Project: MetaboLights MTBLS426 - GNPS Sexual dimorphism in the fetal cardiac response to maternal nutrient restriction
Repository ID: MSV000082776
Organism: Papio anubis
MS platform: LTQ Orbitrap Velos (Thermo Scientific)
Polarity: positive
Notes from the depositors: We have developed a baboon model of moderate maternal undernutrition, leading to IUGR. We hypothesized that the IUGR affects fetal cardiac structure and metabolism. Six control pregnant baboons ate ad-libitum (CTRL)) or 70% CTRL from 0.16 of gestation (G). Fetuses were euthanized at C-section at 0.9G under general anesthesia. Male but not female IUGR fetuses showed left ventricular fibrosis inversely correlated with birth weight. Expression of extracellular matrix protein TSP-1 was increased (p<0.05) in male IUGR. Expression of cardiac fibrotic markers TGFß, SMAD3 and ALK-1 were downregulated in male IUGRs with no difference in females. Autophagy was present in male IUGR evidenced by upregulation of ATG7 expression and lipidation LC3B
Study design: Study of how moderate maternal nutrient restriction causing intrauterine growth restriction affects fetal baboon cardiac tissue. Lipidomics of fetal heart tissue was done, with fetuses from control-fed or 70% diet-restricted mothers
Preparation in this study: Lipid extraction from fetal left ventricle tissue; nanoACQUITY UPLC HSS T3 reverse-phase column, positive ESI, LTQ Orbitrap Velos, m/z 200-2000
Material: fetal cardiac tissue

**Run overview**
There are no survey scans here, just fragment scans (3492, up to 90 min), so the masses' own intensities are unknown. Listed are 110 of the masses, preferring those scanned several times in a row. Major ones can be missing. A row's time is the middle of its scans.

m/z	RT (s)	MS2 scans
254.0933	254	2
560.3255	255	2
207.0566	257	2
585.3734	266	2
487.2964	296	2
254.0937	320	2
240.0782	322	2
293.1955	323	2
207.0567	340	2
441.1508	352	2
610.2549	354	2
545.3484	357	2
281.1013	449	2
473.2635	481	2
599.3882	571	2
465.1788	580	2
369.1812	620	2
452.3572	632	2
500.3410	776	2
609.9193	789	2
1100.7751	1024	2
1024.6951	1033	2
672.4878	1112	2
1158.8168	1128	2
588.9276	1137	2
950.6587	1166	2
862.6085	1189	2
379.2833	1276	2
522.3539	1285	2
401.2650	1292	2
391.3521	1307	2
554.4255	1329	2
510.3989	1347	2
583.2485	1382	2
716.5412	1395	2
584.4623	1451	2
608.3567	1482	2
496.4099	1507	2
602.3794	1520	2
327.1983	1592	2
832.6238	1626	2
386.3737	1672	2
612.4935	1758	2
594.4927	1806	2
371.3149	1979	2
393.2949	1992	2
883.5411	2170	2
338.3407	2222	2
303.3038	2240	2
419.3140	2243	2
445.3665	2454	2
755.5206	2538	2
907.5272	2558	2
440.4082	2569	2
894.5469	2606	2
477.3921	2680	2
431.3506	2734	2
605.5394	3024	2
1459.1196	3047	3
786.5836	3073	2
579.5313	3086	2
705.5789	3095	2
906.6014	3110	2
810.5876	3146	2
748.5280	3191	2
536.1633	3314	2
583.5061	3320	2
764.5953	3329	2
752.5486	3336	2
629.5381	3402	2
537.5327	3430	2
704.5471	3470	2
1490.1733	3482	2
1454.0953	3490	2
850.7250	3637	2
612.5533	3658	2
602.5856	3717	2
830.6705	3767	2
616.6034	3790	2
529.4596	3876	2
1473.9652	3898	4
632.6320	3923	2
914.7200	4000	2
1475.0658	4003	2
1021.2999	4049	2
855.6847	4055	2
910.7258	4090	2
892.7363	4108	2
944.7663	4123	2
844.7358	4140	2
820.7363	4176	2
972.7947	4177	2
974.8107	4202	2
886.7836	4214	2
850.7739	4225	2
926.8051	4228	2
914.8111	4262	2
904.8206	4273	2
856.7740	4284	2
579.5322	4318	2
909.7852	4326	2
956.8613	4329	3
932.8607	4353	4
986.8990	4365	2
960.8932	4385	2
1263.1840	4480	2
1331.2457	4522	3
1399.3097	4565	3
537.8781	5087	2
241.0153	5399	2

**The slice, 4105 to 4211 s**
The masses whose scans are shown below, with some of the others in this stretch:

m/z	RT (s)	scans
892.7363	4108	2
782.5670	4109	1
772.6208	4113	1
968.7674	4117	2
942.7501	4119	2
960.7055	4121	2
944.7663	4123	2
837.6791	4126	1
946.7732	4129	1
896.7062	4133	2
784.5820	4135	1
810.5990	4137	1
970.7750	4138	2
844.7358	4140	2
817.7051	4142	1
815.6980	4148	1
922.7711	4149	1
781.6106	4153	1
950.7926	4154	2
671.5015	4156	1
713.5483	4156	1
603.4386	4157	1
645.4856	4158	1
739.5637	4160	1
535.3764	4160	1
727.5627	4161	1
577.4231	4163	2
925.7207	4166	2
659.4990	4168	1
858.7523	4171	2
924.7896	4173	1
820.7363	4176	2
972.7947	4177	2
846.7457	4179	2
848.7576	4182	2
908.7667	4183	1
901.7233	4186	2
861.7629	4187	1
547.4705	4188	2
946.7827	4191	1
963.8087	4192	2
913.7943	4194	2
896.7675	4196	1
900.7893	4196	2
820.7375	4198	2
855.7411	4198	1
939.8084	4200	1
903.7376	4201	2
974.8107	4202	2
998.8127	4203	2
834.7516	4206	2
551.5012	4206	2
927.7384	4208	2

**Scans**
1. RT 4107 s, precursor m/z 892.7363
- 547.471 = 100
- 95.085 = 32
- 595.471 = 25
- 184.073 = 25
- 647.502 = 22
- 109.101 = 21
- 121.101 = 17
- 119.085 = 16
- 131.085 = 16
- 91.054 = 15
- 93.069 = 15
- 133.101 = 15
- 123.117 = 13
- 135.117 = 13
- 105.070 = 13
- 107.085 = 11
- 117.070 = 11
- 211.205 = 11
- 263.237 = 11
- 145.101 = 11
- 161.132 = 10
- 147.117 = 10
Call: Level 3: TG 54:8 | C57H94O6 | [M+NH4]+.
Peaks:
- m/z 91.054 C7H7+
- m/z 93.069 C7H9+
- m/z 95.085 C7H11+
- m/z 105.070 C8H9+
- m/z 107.085 C8H11+
- m/z 109.101 C8H13+
- m/z 117.070 C9H9+
- m/z 119.085 C9H11+
- m/z 121.101 C9H13+
- m/z 123.117 C9H15+
- m/z 131.085 C10H11+
- m/z 133.101 C10H13+
- m/z 135.117 C10H15+
- m/z 145.101 C11H13+
- m/z 147.117 C11H15+
- m/z 161.132 C12H17+
- m/z 211.205 C14H27O+
- m/z 263.237 C18H31O+
- m/z 547.471 C35H63O4+
- m/z 595.471 C39H63O4+
- m/z 647.502 C43H67O4+

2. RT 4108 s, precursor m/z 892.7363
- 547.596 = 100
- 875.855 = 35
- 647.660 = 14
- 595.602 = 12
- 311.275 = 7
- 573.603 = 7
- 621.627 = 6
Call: Ion formula probably C57H98NO6+. Some main peaks are unassigned, so the spectrum may be mixed.

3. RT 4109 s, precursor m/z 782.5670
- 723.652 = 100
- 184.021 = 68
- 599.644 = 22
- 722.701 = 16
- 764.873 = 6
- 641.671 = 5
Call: Ion formula probably C44H81NO8P+. Some main peaks are unassigned, so the spectrum may be mixed.

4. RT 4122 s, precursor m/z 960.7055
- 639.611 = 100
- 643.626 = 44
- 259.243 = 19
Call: Ion formula probably C63H94NO6+. This scan alone may not settle the call. Confidence 0.71.

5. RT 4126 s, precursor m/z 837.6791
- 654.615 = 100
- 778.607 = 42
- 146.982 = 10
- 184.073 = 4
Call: Probably SM 42:1;O2, C47H95N2O6P, as [M+Na]+. Confidence 0.83.
Peaks:
- m/z 146.982 C2H5NaO4P+
- m/z 778.607 C44H86NNaO6P+ (loss of C3H9N)

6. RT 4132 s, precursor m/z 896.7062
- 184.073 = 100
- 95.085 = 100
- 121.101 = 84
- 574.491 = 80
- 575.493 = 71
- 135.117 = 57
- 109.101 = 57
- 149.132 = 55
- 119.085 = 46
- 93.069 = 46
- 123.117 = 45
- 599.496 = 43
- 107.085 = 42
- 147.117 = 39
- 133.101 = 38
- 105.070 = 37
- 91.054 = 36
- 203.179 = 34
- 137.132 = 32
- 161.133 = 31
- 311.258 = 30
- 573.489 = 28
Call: Level 3: PC 44:3 | C52H98NO8P | [M+H]+. Sum composition; the individual chains are not resolved.
Peaks:
- m/z 91.054 C7H7+
- m/z 93.069 C7H9+
- m/z 95.085 C7H11+
- m/z 105.070 C8H9+
- m/z 107.085 C8H11+
- m/z 109.101 C8H13+
- m/z 119.085 C9H11+
- m/z 121.101 C9H13+
- m/z 123.117 C9H15+
- m/z 133.101 C10H13+
- m/z 135.117 C10H15+
- m/z 137.132 C10H17+
- m/z 147.117 C11H15+
- m/z 149.132 C11H17+
- m/z 161.133 C12H17+
- m/z 184.073 C5H15NO4P+
- m/z 203.179 C15H23+
- m/z 311.258 C19H35O3+
- m/z 573.489 C37H65O4+
- m/z 574.491 C33H69NO4P+

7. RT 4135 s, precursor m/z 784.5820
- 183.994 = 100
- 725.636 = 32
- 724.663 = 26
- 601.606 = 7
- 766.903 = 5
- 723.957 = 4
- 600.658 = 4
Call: Probably PC 36:3, C44H82NO8P, as [M+H]+. Confidence 0.71.

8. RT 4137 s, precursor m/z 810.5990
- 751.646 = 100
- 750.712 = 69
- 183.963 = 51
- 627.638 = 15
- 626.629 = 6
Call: Ion formula probably C46H85NO8P+. This scan alone may not settle the call. Some main peaks are unassigned, so the spectrum may be mixed.

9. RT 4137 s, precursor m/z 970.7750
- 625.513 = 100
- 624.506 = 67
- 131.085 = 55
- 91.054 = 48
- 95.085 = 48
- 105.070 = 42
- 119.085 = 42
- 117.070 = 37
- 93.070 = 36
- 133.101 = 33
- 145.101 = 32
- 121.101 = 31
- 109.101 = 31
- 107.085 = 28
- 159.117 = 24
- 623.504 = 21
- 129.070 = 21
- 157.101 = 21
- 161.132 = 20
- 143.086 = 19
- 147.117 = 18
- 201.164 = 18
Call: Small ions: 161.132 C12H17+, 159.117 C12H15+, 157.101 C12H13+, 147.117 C11H15+, 145.101 C11H13+, 143.086 C11H11+, 133.101 C10H13+, 131.085 C10H11+, 129.070 C10H9+, 121.101 C9H13+, 119.085 C9H11+, 117.070 C9H9+, 109.101 C8H13+, 107.085 C8H11+, 105.070 C8H9+, 95.085 C7H11+, 93.070 C7H9+, 91.054 C7H7+. Possible markers: 91.054 (benzyl or tropylium). No formula scored well. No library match.

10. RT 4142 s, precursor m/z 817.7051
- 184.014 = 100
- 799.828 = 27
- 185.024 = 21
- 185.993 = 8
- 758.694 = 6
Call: Ion formula probably C47H96N2O6P+. What was isolated is the M+2 isotope of that ion.

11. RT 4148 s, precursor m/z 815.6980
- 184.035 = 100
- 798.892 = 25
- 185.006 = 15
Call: Ion formula probably C47H96N2O6P+.

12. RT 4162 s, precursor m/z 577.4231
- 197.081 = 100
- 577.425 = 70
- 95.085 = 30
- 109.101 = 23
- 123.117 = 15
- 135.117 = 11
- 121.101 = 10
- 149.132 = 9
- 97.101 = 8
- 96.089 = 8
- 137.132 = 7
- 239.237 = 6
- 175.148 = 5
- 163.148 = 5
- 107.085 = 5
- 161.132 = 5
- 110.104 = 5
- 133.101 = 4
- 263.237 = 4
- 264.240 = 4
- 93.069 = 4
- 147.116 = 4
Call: Ion formula C38H57O4+; adduct and structure open. Confidence 0.96. Class: Prenol lipids.
Peaks:
- m/z 93.069 C7H9+
- m/z 95.085 C7H11+
- m/z 97.101 C7H13+
- m/z 107.085 C8H11+
- m/z 109.101 C8H13+
- m/z 121.101 C9H13+
- m/z 123.117 C9H15+
- m/z 133.101 C10H13+
- m/z 135.117 C10H15+
- m/z 137.132 C10H17+
- m/z 147.116 C11H15+
- m/z 149.132 C11H17+
- m/z 161.132 C12H17+
- m/z 163.148 C12H19+
- m/z 175.148 C13H19+
- m/z 197.081 C10H13O4+
- m/z 239.237 C16H31O+
- m/z 263.237 C18H31O+
- m/z 577.425 C38H57O4+ precursor

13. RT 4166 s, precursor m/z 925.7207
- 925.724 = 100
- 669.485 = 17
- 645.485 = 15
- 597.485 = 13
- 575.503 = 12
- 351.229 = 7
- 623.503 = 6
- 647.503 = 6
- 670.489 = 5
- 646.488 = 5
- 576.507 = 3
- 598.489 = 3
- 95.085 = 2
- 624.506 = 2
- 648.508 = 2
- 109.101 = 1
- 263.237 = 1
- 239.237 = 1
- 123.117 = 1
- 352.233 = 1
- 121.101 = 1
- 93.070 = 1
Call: Likely formula C59H98O6 ([M+Na]+, ion C59H98NaO6+). Confidence 0.97. Class: Glycerolipids.
Peaks:
- m/z 93.070 C7H9+
- m/z 95.085 C7H11+
- m/z 109.101 C8H13+
- m/z 121.101 C9H13+
- m/z 123.117 C9H15+
- m/z 239.237 C16H31O+
- m/z 263.237 C18H31O+
- m/z 669.485 C43H66NaO4+
- m/z 925.724 C59H98NaO6+ precursor

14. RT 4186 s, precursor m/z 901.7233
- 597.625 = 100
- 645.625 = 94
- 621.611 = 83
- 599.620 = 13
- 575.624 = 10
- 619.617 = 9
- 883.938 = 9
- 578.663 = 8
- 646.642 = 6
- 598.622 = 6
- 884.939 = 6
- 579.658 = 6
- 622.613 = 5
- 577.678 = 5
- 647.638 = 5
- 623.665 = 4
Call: Ion formula C57H98NaO6+; adduct and structure open. This scan alone may not settle the call.

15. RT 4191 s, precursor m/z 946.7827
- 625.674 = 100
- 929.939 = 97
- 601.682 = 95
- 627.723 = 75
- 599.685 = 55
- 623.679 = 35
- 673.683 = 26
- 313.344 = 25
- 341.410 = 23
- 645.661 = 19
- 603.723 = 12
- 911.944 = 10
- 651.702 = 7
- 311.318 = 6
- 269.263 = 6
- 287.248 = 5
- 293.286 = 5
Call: Ion formula probably C61H104NO6+.

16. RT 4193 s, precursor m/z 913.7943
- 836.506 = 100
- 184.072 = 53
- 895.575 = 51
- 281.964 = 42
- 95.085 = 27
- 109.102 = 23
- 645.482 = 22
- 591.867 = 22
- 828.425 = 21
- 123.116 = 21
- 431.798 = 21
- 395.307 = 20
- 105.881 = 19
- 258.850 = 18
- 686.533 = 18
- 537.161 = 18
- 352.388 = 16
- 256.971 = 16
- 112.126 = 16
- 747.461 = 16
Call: Small ions: 123.116 C9H15+, 109.102 C8H13+, 95.085 C7H11+. No formula scored well. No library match.

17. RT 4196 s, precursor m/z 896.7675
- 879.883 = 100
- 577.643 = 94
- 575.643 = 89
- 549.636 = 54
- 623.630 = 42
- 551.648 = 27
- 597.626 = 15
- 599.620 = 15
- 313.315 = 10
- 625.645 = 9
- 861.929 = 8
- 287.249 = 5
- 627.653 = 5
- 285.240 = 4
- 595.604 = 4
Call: Ion formula probably C57H102NO6+.

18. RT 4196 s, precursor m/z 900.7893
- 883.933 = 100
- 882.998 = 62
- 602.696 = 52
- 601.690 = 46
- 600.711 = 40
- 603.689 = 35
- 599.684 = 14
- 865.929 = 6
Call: Ion formula probably C57H104NO6+. What was isolated is the M+2 isotope of that ion.

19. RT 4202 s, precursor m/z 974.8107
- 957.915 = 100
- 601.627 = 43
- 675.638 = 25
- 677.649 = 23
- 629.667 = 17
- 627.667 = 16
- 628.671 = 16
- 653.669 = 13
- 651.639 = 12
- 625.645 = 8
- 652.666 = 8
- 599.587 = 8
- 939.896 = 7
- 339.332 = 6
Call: Ion formula probably C63H108NO6+.

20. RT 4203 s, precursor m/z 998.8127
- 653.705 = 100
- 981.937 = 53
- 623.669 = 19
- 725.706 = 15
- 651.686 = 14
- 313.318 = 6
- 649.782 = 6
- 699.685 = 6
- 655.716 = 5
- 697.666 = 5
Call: Ion formula probably C65H108NO6+.

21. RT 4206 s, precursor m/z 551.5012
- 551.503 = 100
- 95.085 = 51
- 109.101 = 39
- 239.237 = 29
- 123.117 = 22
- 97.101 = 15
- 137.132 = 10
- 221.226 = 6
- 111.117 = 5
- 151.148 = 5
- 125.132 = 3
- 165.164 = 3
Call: Ion formula C35H67O4+; adduct and structure open. Confidence 1.00. Class: Glycerolipids.
Peaks:
- m/z 95.085 C7H11+
- m/z 97.101 C7H13+
- m/z 109.101 C8H13+
- m/z 111.117 C8H15+
- m/z 123.117 C9H15+
- m/z 125.132 C9H17+
- m/z 137.132 C10H17+
- m/z 151.148 C11H19+
- m/z 165.164 C12H21+
- m/z 221.226 C16H29+
- m/z 239.237 C16H31O+
- m/z 551.503 C35H67O4+ precursor

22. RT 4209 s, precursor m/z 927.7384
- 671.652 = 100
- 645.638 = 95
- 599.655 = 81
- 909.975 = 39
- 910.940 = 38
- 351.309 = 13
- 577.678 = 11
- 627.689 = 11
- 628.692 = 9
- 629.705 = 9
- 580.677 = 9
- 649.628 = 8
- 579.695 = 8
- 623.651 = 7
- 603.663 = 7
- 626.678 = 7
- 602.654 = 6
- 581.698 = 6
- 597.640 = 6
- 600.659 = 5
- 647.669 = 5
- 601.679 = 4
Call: Ion formula C59H100NaO6+; adduct and structure open. This scan alone may not settle the call.

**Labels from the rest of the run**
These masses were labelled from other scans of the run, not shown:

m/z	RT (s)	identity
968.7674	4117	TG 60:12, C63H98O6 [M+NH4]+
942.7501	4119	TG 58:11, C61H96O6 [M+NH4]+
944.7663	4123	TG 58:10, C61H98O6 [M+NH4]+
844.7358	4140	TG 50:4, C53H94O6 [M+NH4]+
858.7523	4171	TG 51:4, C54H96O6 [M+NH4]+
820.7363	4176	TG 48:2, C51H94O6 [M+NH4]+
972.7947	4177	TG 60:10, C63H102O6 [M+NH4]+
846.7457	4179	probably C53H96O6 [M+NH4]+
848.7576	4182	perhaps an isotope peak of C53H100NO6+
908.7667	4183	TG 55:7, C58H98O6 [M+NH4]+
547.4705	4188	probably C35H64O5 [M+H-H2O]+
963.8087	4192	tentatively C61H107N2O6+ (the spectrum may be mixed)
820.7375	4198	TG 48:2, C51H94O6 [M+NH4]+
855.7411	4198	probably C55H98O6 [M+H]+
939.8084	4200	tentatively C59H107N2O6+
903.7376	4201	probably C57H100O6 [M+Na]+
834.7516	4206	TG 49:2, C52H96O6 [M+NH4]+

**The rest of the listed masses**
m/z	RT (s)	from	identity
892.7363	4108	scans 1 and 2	TG 54:8, C57H94O6 [M+NH4]+
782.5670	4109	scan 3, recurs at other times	tentatively C44H81NO8P+ (the spectrum may be mixed) (perhaps background, or a peak's tail)
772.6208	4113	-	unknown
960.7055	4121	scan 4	tentatively C63H94NO6+
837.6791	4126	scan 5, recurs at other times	likely SM 42:1;O2, C47H95N2O6P [M+Na]+ (perhaps background, or a peak's tail)
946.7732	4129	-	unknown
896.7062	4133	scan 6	PC 44:3, C52H98NO8P [M+H]+
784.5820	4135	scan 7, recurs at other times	likely PC 36:3, C44H82NO8P [M+H]+ (perhaps background, or a peak's tail)
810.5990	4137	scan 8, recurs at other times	tentatively C46H85NO8P+ (the spectrum may be mixed) (perhaps background, or a peak's tail)
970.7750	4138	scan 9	unknown
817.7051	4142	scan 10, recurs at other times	perhaps an isotope peak of C47H96N2O6P+ (perhaps background, or a peak's tail)
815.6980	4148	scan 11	tentatively C47H96N2O6P+
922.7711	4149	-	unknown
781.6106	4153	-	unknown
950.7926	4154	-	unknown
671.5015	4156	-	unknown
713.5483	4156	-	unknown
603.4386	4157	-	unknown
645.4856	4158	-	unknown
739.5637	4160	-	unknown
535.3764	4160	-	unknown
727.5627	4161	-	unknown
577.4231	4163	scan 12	C38H57O4+
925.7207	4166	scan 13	probably C59H98O6 [M+Na]+
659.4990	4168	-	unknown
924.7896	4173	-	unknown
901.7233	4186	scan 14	probably C57H98NaO6+
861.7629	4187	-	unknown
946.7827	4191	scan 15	tentatively C61H104NO6+
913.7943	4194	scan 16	unknown
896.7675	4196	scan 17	tentatively C57H102NO6+
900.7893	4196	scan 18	perhaps an isotope peak of C57H104NO6+
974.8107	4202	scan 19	tentatively C63H108NO6+
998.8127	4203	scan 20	tentatively C65H108NO6+
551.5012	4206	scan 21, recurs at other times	C35H67O4+ (perhaps background, or a peak's tail)
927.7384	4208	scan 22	probably C59H100NaO6+